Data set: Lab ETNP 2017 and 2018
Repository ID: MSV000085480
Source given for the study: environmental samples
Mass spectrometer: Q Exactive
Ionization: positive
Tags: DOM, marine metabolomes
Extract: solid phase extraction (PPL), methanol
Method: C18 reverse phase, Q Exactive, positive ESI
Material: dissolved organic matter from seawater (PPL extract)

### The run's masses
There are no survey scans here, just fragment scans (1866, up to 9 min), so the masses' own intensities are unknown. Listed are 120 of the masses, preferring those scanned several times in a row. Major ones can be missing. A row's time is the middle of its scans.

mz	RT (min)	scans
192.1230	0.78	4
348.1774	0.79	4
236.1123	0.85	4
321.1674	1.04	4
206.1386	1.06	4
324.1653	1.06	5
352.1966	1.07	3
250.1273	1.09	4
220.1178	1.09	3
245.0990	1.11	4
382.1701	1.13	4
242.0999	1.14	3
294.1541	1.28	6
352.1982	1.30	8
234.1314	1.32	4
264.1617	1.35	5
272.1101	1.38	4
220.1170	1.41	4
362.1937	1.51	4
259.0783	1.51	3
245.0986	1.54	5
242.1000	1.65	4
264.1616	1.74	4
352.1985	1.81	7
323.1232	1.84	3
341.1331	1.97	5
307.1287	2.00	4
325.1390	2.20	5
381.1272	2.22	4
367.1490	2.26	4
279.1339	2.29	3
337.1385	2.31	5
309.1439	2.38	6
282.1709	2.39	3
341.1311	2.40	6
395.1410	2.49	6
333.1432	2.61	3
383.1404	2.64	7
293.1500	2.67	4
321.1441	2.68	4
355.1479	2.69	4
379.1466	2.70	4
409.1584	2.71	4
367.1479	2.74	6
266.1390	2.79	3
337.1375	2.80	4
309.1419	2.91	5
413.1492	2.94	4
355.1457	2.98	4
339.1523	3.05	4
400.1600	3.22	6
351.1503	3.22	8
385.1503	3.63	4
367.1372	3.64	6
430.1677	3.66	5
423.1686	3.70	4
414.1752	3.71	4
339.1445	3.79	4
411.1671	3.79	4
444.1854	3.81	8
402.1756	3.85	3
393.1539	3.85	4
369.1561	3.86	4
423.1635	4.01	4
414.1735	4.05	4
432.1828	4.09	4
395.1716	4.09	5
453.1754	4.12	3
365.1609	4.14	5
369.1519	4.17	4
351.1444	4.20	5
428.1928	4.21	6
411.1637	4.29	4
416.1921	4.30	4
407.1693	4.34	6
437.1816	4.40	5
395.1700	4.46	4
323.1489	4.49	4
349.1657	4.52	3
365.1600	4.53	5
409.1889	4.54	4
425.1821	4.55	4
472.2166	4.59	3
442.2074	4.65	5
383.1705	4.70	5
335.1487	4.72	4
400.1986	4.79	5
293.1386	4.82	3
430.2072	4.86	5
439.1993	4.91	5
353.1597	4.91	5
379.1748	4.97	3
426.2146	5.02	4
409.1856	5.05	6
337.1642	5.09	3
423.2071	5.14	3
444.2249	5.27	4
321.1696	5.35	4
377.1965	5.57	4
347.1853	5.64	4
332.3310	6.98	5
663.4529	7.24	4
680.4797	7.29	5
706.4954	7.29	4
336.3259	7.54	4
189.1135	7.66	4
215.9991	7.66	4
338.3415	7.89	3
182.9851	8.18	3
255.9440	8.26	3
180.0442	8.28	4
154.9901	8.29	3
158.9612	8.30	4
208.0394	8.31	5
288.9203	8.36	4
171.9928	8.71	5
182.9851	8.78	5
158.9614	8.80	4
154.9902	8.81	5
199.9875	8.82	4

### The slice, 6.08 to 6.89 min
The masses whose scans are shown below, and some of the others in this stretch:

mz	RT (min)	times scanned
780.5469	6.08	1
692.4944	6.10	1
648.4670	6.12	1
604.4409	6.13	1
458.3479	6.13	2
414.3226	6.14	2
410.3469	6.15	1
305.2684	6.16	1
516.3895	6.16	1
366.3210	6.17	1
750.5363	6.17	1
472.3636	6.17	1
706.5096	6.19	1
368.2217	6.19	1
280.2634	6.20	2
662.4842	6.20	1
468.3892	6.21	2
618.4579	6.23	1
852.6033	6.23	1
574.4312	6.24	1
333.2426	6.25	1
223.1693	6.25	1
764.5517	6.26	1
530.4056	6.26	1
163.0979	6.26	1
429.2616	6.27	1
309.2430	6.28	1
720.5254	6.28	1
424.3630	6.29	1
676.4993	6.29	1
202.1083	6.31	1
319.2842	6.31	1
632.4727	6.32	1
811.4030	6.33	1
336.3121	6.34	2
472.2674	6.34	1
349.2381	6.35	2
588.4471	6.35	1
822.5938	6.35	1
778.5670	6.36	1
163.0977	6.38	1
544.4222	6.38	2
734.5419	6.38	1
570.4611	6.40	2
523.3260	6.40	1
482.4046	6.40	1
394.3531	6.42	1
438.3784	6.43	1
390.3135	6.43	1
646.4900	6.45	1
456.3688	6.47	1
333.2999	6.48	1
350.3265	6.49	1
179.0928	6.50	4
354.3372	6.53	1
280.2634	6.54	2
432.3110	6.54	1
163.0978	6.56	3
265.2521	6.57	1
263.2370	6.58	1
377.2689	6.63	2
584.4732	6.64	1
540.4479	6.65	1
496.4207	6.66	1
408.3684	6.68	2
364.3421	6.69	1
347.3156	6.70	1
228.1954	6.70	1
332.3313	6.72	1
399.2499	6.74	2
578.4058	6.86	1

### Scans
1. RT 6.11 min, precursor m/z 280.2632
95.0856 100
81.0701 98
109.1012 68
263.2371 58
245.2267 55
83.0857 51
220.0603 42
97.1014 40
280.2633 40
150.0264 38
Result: Composition C18H34NO+; not identified further. Confidence 0.99.
Annotated peaks: m/z 81.0701 C6H9+; m/z 83.0857 C6H11+; m/z 95.0856 C7H11+; m/z 97.1014 C7H13+; m/z 109.1012 C8H13+; m/z 245.2267 C18H29+; m/z 263.2371 C18H31O+; m/z 280.2633 C18H34NO+ precursor

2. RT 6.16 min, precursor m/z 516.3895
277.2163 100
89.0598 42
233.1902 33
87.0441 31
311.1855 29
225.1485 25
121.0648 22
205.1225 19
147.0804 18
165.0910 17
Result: Likely formula C28H50O7 ([M+NH4]+, ion C28H54NO7+). Confidence 0.88.
Annotated peaks: m/z 87.0441 C4H7O2+; m/z 121.0648 C8H9O+; m/z 147.0804 C10H11O+; m/z 165.0910 C10H13O2+; m/z 205.1225 C13H17O2+; m/z 225.1485 C13H21O3+; m/z 233.1902 C16H25O+; m/z 277.2163 C18H29O2+
Chance of each structure for C28H50O7 [M+NH4]+: CCOCCOCCOCCOCCOCCOCCOc1ccc(C(C)(C)CC(C)(C)C)cc1 (in silico): 7%; CCCCCCCCCCc1ccc(OCCOCCOCCOCCOCCOCCO)cc1: 4%; not listed: 89%

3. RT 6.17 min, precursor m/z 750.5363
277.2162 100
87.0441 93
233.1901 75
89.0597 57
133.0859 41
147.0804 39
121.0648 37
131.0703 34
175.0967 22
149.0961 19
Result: Likely formula C39H72O12 ([M+NH4]+, ion C39H76NO12+). Confidence 0.97.
Annotated peaks: m/z 87.0441 C4H7O2+; m/z 89.0597 C4H9O2+; m/z 121.0648 C8H9O+; m/z 131.0703 C6H11O3+; m/z 133.0859 C6H13O3+; m/z 147.0804 C10H11O+; m/z 149.0961 C10H13O+; m/z 175.0967 C8H15O4+; m/z 233.1901 C16H25O+; m/z 277.2162 C18H29O2+

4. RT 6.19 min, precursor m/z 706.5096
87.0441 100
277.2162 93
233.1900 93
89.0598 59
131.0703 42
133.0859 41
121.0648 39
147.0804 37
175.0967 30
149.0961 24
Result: Likely formula C37H68O11 ([M+NH4]+, ion C37H72NO11+). Confidence 0.93.
Annotated peaks: m/z 87.0441 C4H7O2+; m/z 121.0648 C8H9O+; m/z 131.0703 C6H11O3+; m/z 147.0804 C10H11O+; m/z 149.0961 C10H13O+; m/z 175.0967 C8H15O4+; m/z 233.1900 C16H25O+; m/z 277.2162 C18H29O2+

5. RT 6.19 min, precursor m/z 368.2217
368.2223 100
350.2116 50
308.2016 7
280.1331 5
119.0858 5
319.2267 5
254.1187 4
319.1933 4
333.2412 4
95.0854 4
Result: Composition C23H30NO3+; not identified further. Confidence 0.92.
Annotated peaks: m/z 95.0854 C7H11+; m/z 119.0858 C9H11+; m/z 254.1187 C16H16NO2+; m/z 280.1331 C18H18NO2+; m/z 308.2016 C21H26NO+; m/z 350.2116 C23H28NO2+; m/z 368.2223 C23H30NO3+ precursor

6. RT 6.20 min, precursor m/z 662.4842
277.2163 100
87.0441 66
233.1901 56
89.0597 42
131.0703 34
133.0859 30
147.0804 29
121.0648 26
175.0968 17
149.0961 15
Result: Likely formula C35H64O10 ([M+NH4]+, ion C35H68NO10+). Confidence 0.96.
Annotated peaks: m/z 87.0441 C4H7O2+; m/z 121.0648 C8H9O+; m/z 131.0703 C6H11O3+; m/z 147.0804 C10H11O+; m/z 149.0961 C10H13O+; m/z 175.0968 C8H15O4+; m/z 233.1901 C16H25O+; m/z 277.2163 C18H29O2+

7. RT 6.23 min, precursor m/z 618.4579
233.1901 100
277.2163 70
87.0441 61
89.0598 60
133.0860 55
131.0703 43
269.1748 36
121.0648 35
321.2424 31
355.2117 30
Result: Likely formula C33H60O9 ([M+NH4]+, ion C33H64NO9+). Confidence 0.95.
Annotated peaks: m/z 87.0441 C4H7O2+; m/z 121.0648 C8H9O+; m/z 131.0703 C6H11O3+; m/z 233.1901 C16H25O+; m/z 269.1748 C15H25O4+; m/z 277.2163 C18H29O2+; m/z 321.2424 C20H33O3+

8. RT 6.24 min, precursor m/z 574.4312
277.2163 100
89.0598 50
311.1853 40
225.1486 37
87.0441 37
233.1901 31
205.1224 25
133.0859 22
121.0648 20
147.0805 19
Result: Likely formula C31H56O8 ([M+NH4]+, ion C31H60NO8+). Confidence 0.98.
Annotated peaks: m/z 87.0441 C4H7O2+; m/z 121.0648 C8H9O+; m/z 147.0805 C10H11O+; m/z 205.1224 C13H17O2+; m/z 225.1486 C13H21O3+; m/z 233.1901 C16H25O+; m/z 277.2163 C18H29O2+; m/z 311.1853 C17H27O5+

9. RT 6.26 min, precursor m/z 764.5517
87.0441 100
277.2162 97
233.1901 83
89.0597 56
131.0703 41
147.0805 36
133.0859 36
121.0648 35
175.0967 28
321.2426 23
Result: Likely formula C40H74O12 ([M+NH4]+, ion C40H78NO12+). Confidence 0.95.
Annotated peaks: m/z 87.0441 C4H7O2+; m/z 89.0597 C4H9O2+; m/z 121.0648 C8H9O+; m/z 131.0703 C6H11O3+; m/z 133.0859 C6H13O3+; m/z 147.0805 C10H11O+; m/z 175.0967 C8H15O4+; m/z 233.1901 C16H25O+; m/z 277.2162 C18H29O2+; m/z 321.2426 C20H33O3+

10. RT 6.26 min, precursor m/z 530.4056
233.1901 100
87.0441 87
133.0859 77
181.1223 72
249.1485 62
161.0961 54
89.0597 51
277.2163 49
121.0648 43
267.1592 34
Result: Composition C29H56NO7+; not identified further. Confidence 0.99.
Annotated peaks: m/z 87.0441 C4H7O2+; m/z 121.0648 C8H9O+; m/z 161.0961 C11H13O+; m/z 181.1223 C11H17O2+; m/z 233.1901 C16H25O+; m/z 249.1485 C15H21O3+; m/z 267.1592 C15H23O4+; m/z 277.2163 C18H29O2+

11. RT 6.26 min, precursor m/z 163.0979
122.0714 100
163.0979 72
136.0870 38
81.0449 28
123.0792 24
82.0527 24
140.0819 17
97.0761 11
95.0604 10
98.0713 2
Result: Composition C8H11N4+; not identified further. Confidence 1.00.
Annotated peaks: m/z 81.0449 C4H5N2+; m/z 95.0604 C5H7N2+; m/z 97.0761 C5H9N2+; m/z 122.0714 C6H8N3+; m/z 123.0792 C6H9N3+•; m/z 136.0870 C7H10N3+; m/z 163.0979 C8H11N4+ precursor

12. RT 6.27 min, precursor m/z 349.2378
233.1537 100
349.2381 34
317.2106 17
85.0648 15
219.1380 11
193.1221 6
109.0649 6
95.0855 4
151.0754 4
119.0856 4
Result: Likely formula C21H32O4 ([M+H]+, ion C21H33O4+). Confidence 0.71.
Annotated peaks: m/z 85.0648 C5H9O+; m/z 95.0855 C7H11+; m/z 109.0649 C7H9O+; m/z 193.1221 C12H17O2+; m/z 219.1380 C14H19O2+; m/z 233.1537 C15H21O2+; m/z 317.2106 C20H29O3+; m/z 349.2381 C21H33O4+ precursor

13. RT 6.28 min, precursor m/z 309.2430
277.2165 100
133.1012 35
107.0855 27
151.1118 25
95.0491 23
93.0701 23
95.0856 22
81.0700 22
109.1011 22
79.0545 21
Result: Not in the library, but it fragments like FA 18:3;O offset by +14.0157 = +CH2. That gives C19H32O3 ([M+H]+). The link is tentative.
Annotated peaks: m/z 79.0545 C6H7+; m/z 81.0700 C6H9+; m/z 93.0701 C7H9+; m/z 95.0491 C6H7O+; m/z 95.0856 C7H11+; m/z 107.0855 C8H11+; m/z 109.1011 C8H13+; m/z 133.1012 C10H13+; m/z 151.1118 C10H15O+; m/z 277.2165 C18H29O2+

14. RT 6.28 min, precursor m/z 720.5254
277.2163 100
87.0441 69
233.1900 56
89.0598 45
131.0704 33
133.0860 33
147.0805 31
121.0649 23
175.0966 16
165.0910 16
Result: Likely formula C38H70O11 ([M+NH4]+, ion C38H74NO11+). Confidence 0.93.
Annotated peaks: m/z 87.0441 C4H7O2+; m/z 121.0649 C8H9O+; m/z 131.0704 C6H11O3+; m/z 147.0805 C10H11O+; m/z 165.0910 C10H13O2+; m/z 175.0966 C8H15O4+; m/z 233.1900 C16H25O+; m/z 277.2163 C18H29O2+

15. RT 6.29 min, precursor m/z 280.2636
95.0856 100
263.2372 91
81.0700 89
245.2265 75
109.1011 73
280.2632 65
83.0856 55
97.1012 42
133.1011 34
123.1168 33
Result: Composition C18H34NO+; not identified further. Confidence 0.99. Class: Fatty Acyls.
Annotated peaks: m/z 81.0700 C6H9+; m/z 83.0856 C6H11+; m/z 95.0856 C7H11+; m/z 97.1012 C7H13+; m/z 109.1011 C8H13+; m/z 123.1168 C9H15+; m/z 133.1011 C10H13+; m/z 245.2265 C18H29+; m/z 263.2372 C18H31O+; m/z 280.2632 C18H34NO+ precursor

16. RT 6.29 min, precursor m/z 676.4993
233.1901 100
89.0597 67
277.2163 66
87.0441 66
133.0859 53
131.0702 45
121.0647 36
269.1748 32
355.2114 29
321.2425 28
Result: Likely formula C36H66O10 ([M+NH4]+, ion C36H70NO10+). Confidence 0.94.
Annotated peaks: m/z 87.0441 C4H7O2+; m/z 121.0647 C8H9O+; m/z 131.0702 C6H11O3+; m/z 233.1901 C16H25O+; m/z 269.1748 C15H25O4+; m/z 277.2163 C18H29O2+; m/z 321.2425 C20H33O3+; m/z 355.2114 C19H31O6+
Chance of each structure for C36H66O10 [M+NH4]+: CCCCCCCCCCCCc1ccc(OCCOCCOCCOCCOCCOCCOCCOCCOCCO)cc1: 7%; CCCCOCCOCCOCCOCCOCCOCCOCCOCCOCCOc1ccc(C(C)(C)CC(C)(C)C)cc1 (in silico): 5%; CCCCCCCCc1ccc(OCCOCCOCCOCCOCCOCCOCCOCCOCCOCCCC)cc1: 4%; not listed: 84%

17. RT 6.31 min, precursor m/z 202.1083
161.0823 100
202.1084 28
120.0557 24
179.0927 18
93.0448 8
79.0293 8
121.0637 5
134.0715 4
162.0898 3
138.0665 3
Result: Composition C10H12N5+; not identified further. Confidence 1.00.
Annotated peaks: m/z 79.0293 C4H3N2+; m/z 93.0448 C5H5N2+; m/z 120.0557 C6H6N3+; m/z 161.0823 C8H9N4+; m/z 202.1084 C10H12N5+ precursor

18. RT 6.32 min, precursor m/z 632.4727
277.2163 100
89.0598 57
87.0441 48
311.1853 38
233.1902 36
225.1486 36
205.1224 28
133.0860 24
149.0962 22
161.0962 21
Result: Likely formula C34H62O9 ([M+NH4]+, ion C34H66NO9+). Confidence 0.98.
Annotated peaks: m/z 87.0441 C4H7O2+; m/z 149.0962 C10H13O+; m/z 161.0962 C11H13O+; m/z 205.1224 C13H17O2+; m/z 225.1486 C13H21O3+; m/z 233.1902 C16H25O+; m/z 277.2163 C18H29O2+; m/z 311.1853 C17H27O5+

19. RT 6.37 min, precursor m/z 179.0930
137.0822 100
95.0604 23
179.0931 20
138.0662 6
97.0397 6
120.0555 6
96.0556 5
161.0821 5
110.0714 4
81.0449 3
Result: Composition C8H11N4O+; not identified further. Confidence 1.00.
Annotated peaks: m/z 95.0604 C5H7N2+; m/z 96.0556 C4H6N3+; m/z 97.0397 C4H5N2O+; m/z 120.0555 C6H6N3+; m/z 137.0822 C6H9N4+; m/z 138.0662 C6H8N3O+; m/z 161.0821 C8H9N4+; m/z 179.0931 C8H11N4O+ precursor

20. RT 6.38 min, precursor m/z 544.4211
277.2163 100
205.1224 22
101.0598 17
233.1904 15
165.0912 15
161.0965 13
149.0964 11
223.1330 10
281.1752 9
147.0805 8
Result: Likely formula C30H54O7 ([M+NH4]+, ion C30H58NO7+). Confidence 0.94.
Annotated peaks: m/z 101.0598 C5H9O2+; m/z 147.0805 C10H11O+; m/z 149.0964 C10H13O+; m/z 161.0965 C11H13O+; m/z 165.0912 C10H13O2+; m/z 205.1224 C13H17O2+; m/z 223.1330 C13H19O3+; m/z 233.1904 C16H25O+; m/z 277.2163 C18H29O2+; m/z 281.1752 C16H25O4+

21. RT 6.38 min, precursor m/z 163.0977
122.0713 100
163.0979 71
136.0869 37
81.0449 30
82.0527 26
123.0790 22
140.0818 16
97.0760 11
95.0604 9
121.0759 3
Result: Composition C8H11N4+; not identified further. Confidence 1.00.
Annotated peaks: m/z 81.0449 C4H5N2+; m/z 95.0604 C5H7N2+; m/z 97.0760 C5H9N2+; m/z 122.0713 C6H8N3+; m/z 123.0790 C6H9N3+•; m/z 136.0869 C7H10N3+; m/z 163.0979 C8H11N4+ precursor

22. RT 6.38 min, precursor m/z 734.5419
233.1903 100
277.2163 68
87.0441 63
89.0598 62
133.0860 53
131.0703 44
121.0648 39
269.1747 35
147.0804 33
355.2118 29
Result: Likely formula C39H72O11 ([M+NH4]+, ion C39H76NO11+). Confidence 0.93.
Annotated peaks: m/z 87.0441 C4H7O2+; m/z 121.0648 C8H9O+; m/z 131.0703 C6H11O3+; m/z 147.0804 C10H11O+; m/z 233.1903 C16H25O+; m/z 269.1747 C15H25O4+; m/z 277.2163 C18H29O2+; m/z 355.2118 C19H31O6+

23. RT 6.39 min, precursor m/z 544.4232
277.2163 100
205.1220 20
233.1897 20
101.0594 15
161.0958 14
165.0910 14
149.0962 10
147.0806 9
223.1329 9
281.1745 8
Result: Likely formula C30H54O7 ([M+NH4]+, ion C30H58NO7+). Confidence 0.94.
Annotated peaks: m/z 101.0594 C5H9O2+; m/z 147.0806 C10H11O+; m/z 149.0962 C10H13O+; m/z 161.0958 C11H13O+; m/z 165.0910 C10H13O2+; m/z 205.1220 C13H17O2+; m/z 223.1329 C13H19O3+; m/z 233.1897 C16H25O+; m/z 277.2163 C18H29O2+; m/z 281.1745 C16H25O4+

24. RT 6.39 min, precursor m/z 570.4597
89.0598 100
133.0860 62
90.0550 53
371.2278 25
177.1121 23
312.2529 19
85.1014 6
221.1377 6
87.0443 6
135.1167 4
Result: Composition C29H64NO9+; not identified further. Confidence 0.98.
Annotated peaks: m/z 85.1014 C6H13+; m/z 87.0443 C4H7O2+; m/z 89.0598 C4H9O2+; m/z 133.0860 C6H13O3+; m/z 135.1167 C10H15+; m/z 177.1121 C8H17O4+; m/z 221.1377 C10H21O5+; m/z 312.2529 C18H34NO3+; m/z 371.2278 C16H35O9+

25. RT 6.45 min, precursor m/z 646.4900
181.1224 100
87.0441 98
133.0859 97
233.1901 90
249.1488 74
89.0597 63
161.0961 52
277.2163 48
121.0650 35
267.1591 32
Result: Likely formula C35H64O9 ([M+NH4]+, ion C35H68NO9+). Confidence 0.92.
Annotated peaks: m/z 87.0441 C4H7O2+; m/z 121.0650 C8H9O+; m/z 161.0961 C11H13O+; m/z 181.1224 C11H17O2+; m/z 233.1901 C16H25O+; m/z 249.1488 C15H21O3+; m/z 267.1591 C15H23O4+; m/z 277.2163 C18H29O2+

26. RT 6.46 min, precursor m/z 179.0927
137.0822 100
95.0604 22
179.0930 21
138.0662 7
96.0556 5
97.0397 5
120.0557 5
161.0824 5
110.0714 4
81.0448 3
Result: Composition C8H11N4O+; not identified further. Confidence 0.96.
Annotated peaks: m/z 95.0604 C5H7N2+; m/z 96.0556 C4H6N3+; m/z 97.0397 C4H5N2O+; m/z 120.0557 C6H6N3+; m/z 137.0822 C6H9N4+; m/z 138.0662 C6H8N3O+; m/z 161.0824 C8H9N4+; m/z 179.0930 C8H11N4O+ precursor

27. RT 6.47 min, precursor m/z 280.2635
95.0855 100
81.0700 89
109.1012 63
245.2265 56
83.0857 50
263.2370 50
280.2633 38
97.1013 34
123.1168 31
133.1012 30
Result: Composition C18H34NO+; not identified further. Confidence 0.99.
Annotated peaks: m/z 81.0700 C6H9+; m/z 83.0857 C6H11+; m/z 95.0855 C7H11+; m/z 97.1013 C7H13+; m/z 109.1012 C8H13+; m/z 123.1168 C9H15+; m/z 133.1012 C10H13+; m/z 245.2265 C18H29+; m/z 263.2370 C18H31O+; m/z 280.2633 C18H34NO+ precursor

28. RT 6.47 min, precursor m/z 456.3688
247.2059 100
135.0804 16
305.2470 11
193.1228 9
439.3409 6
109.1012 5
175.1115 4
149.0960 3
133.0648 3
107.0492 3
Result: Composition C26H50NO5+; not identified further. Confidence 0.96.
Annotated peaks: m/z 109.1012 C8H13+; m/z 135.0804 C9H11O+; m/z 175.1115 C12H15O+; m/z 193.1228 C12H17O2+; m/z 247.2059 C17H27O+; m/z 439.3409 C26H47O5+

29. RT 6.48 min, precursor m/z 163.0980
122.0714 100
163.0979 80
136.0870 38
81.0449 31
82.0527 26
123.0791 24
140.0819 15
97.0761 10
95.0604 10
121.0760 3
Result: Composition C8H11N4+; not identified further. Confidence 1.00.
Annotated peaks: m/z 81.0449 C4H5N2+; m/z 95.0604 C5H7N2+; m/z 97.0761 C5H9N2+; m/z 122.0714 C6H8N3+; m/z 123.0791 C6H9N3+•; m/z 136.0870 C7H10N3+; m/z 163.0979 C8H11N4+ precursor

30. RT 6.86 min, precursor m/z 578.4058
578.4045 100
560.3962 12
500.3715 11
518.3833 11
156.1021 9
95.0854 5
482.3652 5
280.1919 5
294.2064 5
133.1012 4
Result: Ion formula probably C33H56NO7+. Confidence 0.69.
Annotated peaks: m/z 95.0854 C7H11+; m/z 133.1012 C10H13+; m/z 156.1021 C8H14NO2+; m/z 280.1919 C16H26NO3+; m/z 294.2064 C17H28NO3+; m/z 482.3652 C31H48NO3+; m/z 518.3833 C31H52NO5+; m/z 560.3962 C33H54NO6+; m/z 578.4045 C33H56NO7+ precursor
Chance of each structure for C33H55NO7 [M+H]+: Capsicastrine, CC1CCC(C(C)C2C(O)CC3C4CC=C5CC(OC6OC(CO)C(O)C(O)C6O)CCC5(C)C4CCC32C)NC1: 38%; not listed: 62%

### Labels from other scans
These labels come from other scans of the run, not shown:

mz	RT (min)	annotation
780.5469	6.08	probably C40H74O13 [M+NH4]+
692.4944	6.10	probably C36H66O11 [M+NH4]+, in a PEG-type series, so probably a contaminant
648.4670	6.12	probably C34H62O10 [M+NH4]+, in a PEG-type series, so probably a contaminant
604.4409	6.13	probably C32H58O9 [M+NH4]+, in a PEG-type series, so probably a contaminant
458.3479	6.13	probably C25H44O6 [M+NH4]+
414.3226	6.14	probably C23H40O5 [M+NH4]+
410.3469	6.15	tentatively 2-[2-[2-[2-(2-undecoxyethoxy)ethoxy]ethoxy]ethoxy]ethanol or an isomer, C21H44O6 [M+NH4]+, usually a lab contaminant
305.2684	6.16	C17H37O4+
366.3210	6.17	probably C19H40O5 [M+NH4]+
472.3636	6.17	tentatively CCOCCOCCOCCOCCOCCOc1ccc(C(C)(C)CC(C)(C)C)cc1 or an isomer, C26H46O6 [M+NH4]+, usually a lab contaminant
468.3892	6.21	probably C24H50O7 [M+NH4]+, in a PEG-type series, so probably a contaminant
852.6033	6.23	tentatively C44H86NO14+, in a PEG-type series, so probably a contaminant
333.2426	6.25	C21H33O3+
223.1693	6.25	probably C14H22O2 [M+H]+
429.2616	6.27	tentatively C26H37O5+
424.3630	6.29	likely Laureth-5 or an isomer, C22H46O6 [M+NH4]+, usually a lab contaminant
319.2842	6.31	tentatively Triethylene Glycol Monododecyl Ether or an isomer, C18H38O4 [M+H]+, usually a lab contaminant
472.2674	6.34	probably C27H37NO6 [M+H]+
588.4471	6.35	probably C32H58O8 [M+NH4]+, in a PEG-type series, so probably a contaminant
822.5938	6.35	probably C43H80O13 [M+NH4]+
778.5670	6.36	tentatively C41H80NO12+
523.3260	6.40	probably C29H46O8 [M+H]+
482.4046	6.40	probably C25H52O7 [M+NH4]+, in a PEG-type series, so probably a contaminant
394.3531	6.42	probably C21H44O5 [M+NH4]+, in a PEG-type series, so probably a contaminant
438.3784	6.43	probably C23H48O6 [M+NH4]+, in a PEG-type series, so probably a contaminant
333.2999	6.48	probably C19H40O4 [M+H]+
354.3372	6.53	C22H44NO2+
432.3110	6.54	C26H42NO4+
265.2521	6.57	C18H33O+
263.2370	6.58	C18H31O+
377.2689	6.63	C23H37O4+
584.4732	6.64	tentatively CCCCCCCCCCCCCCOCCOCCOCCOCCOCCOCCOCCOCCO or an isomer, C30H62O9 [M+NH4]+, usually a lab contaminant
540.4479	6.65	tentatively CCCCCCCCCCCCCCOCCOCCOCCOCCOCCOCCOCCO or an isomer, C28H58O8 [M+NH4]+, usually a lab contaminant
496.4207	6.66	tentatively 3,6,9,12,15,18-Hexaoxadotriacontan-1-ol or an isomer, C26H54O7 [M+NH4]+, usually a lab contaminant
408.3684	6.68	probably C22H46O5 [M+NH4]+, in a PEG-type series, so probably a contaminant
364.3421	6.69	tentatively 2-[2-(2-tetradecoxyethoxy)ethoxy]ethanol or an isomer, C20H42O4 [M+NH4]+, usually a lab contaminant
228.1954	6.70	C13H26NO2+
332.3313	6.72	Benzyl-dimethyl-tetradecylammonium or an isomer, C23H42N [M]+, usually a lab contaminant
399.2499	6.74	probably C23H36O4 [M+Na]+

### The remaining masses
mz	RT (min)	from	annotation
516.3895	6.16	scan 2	probably C28H50O7 [M+NH4]+, in a PEG-type series, so probably a contaminant
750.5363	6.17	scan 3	probably C39H72O12 [M+NH4]+, in a PEG-type series, so probably a contaminant
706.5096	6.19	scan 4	probably C37H68O11 [M+NH4]+, in a PEG-type series, so probably a contaminant
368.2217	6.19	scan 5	C23H30NO3+
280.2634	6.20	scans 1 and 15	C18H34NO+
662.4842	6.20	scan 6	probably C35H64O10 [M+NH4]+, in a PEG-type series, so probably a contaminant
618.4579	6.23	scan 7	probably C33H60O9 [M+NH4]+, in a PEG-type series, so probably a contaminant
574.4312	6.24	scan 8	probably C31H56O8 [M+NH4]+, in a PEG-type series, so probably a contaminant
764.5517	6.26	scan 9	probably C40H74O12 [M+NH4]+, in a PEG-type series, so probably a contaminant
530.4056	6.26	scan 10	C29H56NO7+, in a PEG-type series, so probably a contaminant
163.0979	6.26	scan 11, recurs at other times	C8H11N4+ (perhaps background, or a peak's tail)
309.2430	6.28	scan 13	probably C19H32O3 [M+H]+
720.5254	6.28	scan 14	probably C38H70O11 [M+NH4]+, in a PEG-type series, so probably a contaminant
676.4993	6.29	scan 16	probably C36H66O10 [M+NH4]+, in a PEG-type series, so probably a contaminant
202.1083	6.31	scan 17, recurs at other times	C10H12N5+ (perhaps background, or a peak's tail)
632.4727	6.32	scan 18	probably C34H62O9 [M+NH4]+, in a PEG-type series, so probably a contaminant
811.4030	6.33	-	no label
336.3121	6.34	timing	probably [M+NH4]+ of the molecule that gives 319.2842 (tentatively Triethylene Glycol Monododecyl Ether or an isomer), usually a lab contaminant
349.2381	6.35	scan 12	probably C21H32O4 [M+H]+
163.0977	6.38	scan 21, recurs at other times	C8H11N4+ (perhaps background, or a peak's tail)
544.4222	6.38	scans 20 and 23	probably C30H54O7 [M+NH4]+, in a PEG-type series, so probably a contaminant
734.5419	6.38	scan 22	probably C39H72O11 [M+NH4]+
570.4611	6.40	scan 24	C29H64NO9+
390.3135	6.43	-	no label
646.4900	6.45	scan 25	probably C35H64O9 [M+NH4]+
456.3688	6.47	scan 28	C26H50NO5+
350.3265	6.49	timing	probably [M+NH4]+ of the molecule that gives 333.2999 (C19H40O4)
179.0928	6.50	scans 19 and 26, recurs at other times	C8H11N4O+ (perhaps background, or a peak's tail)
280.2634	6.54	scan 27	C18H34NO+
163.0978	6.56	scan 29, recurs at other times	C8H11N4+ (perhaps background, or a peak's tail)
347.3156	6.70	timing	probably [M+H]+ of the molecule that gives 364.3421 (tentatively 2-[2-(2-tetradecoxyethoxy)ethoxy]ethanol or an isomer), usually a lab contaminant
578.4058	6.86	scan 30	tentatively C33H56NO7+

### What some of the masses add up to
- At 6.31 min, 2 masses probably come from one molecule, tentatively Triethylene Glycol Monododecyl Ether or an isomer (C18H38O4), usually a lab contaminant: 319.2842 [M+H]+ and 336.3121 [M+NH4]+.
- At 6.48 min, 2 masses probably come from one molecule, C19H40O4: 333.2999 [M+H]+ and 350.3265 [M+NH4]+.
- At 6.69 min, 2 masses probably come from one molecule, tentatively 2-[2-(2-tetradecoxyethoxy)ethoxy]ethanol or an isomer (C20H42O4), usually a lab contaminant: 364.3421 [M+NH4]+ and 347.3156 [M+H]+.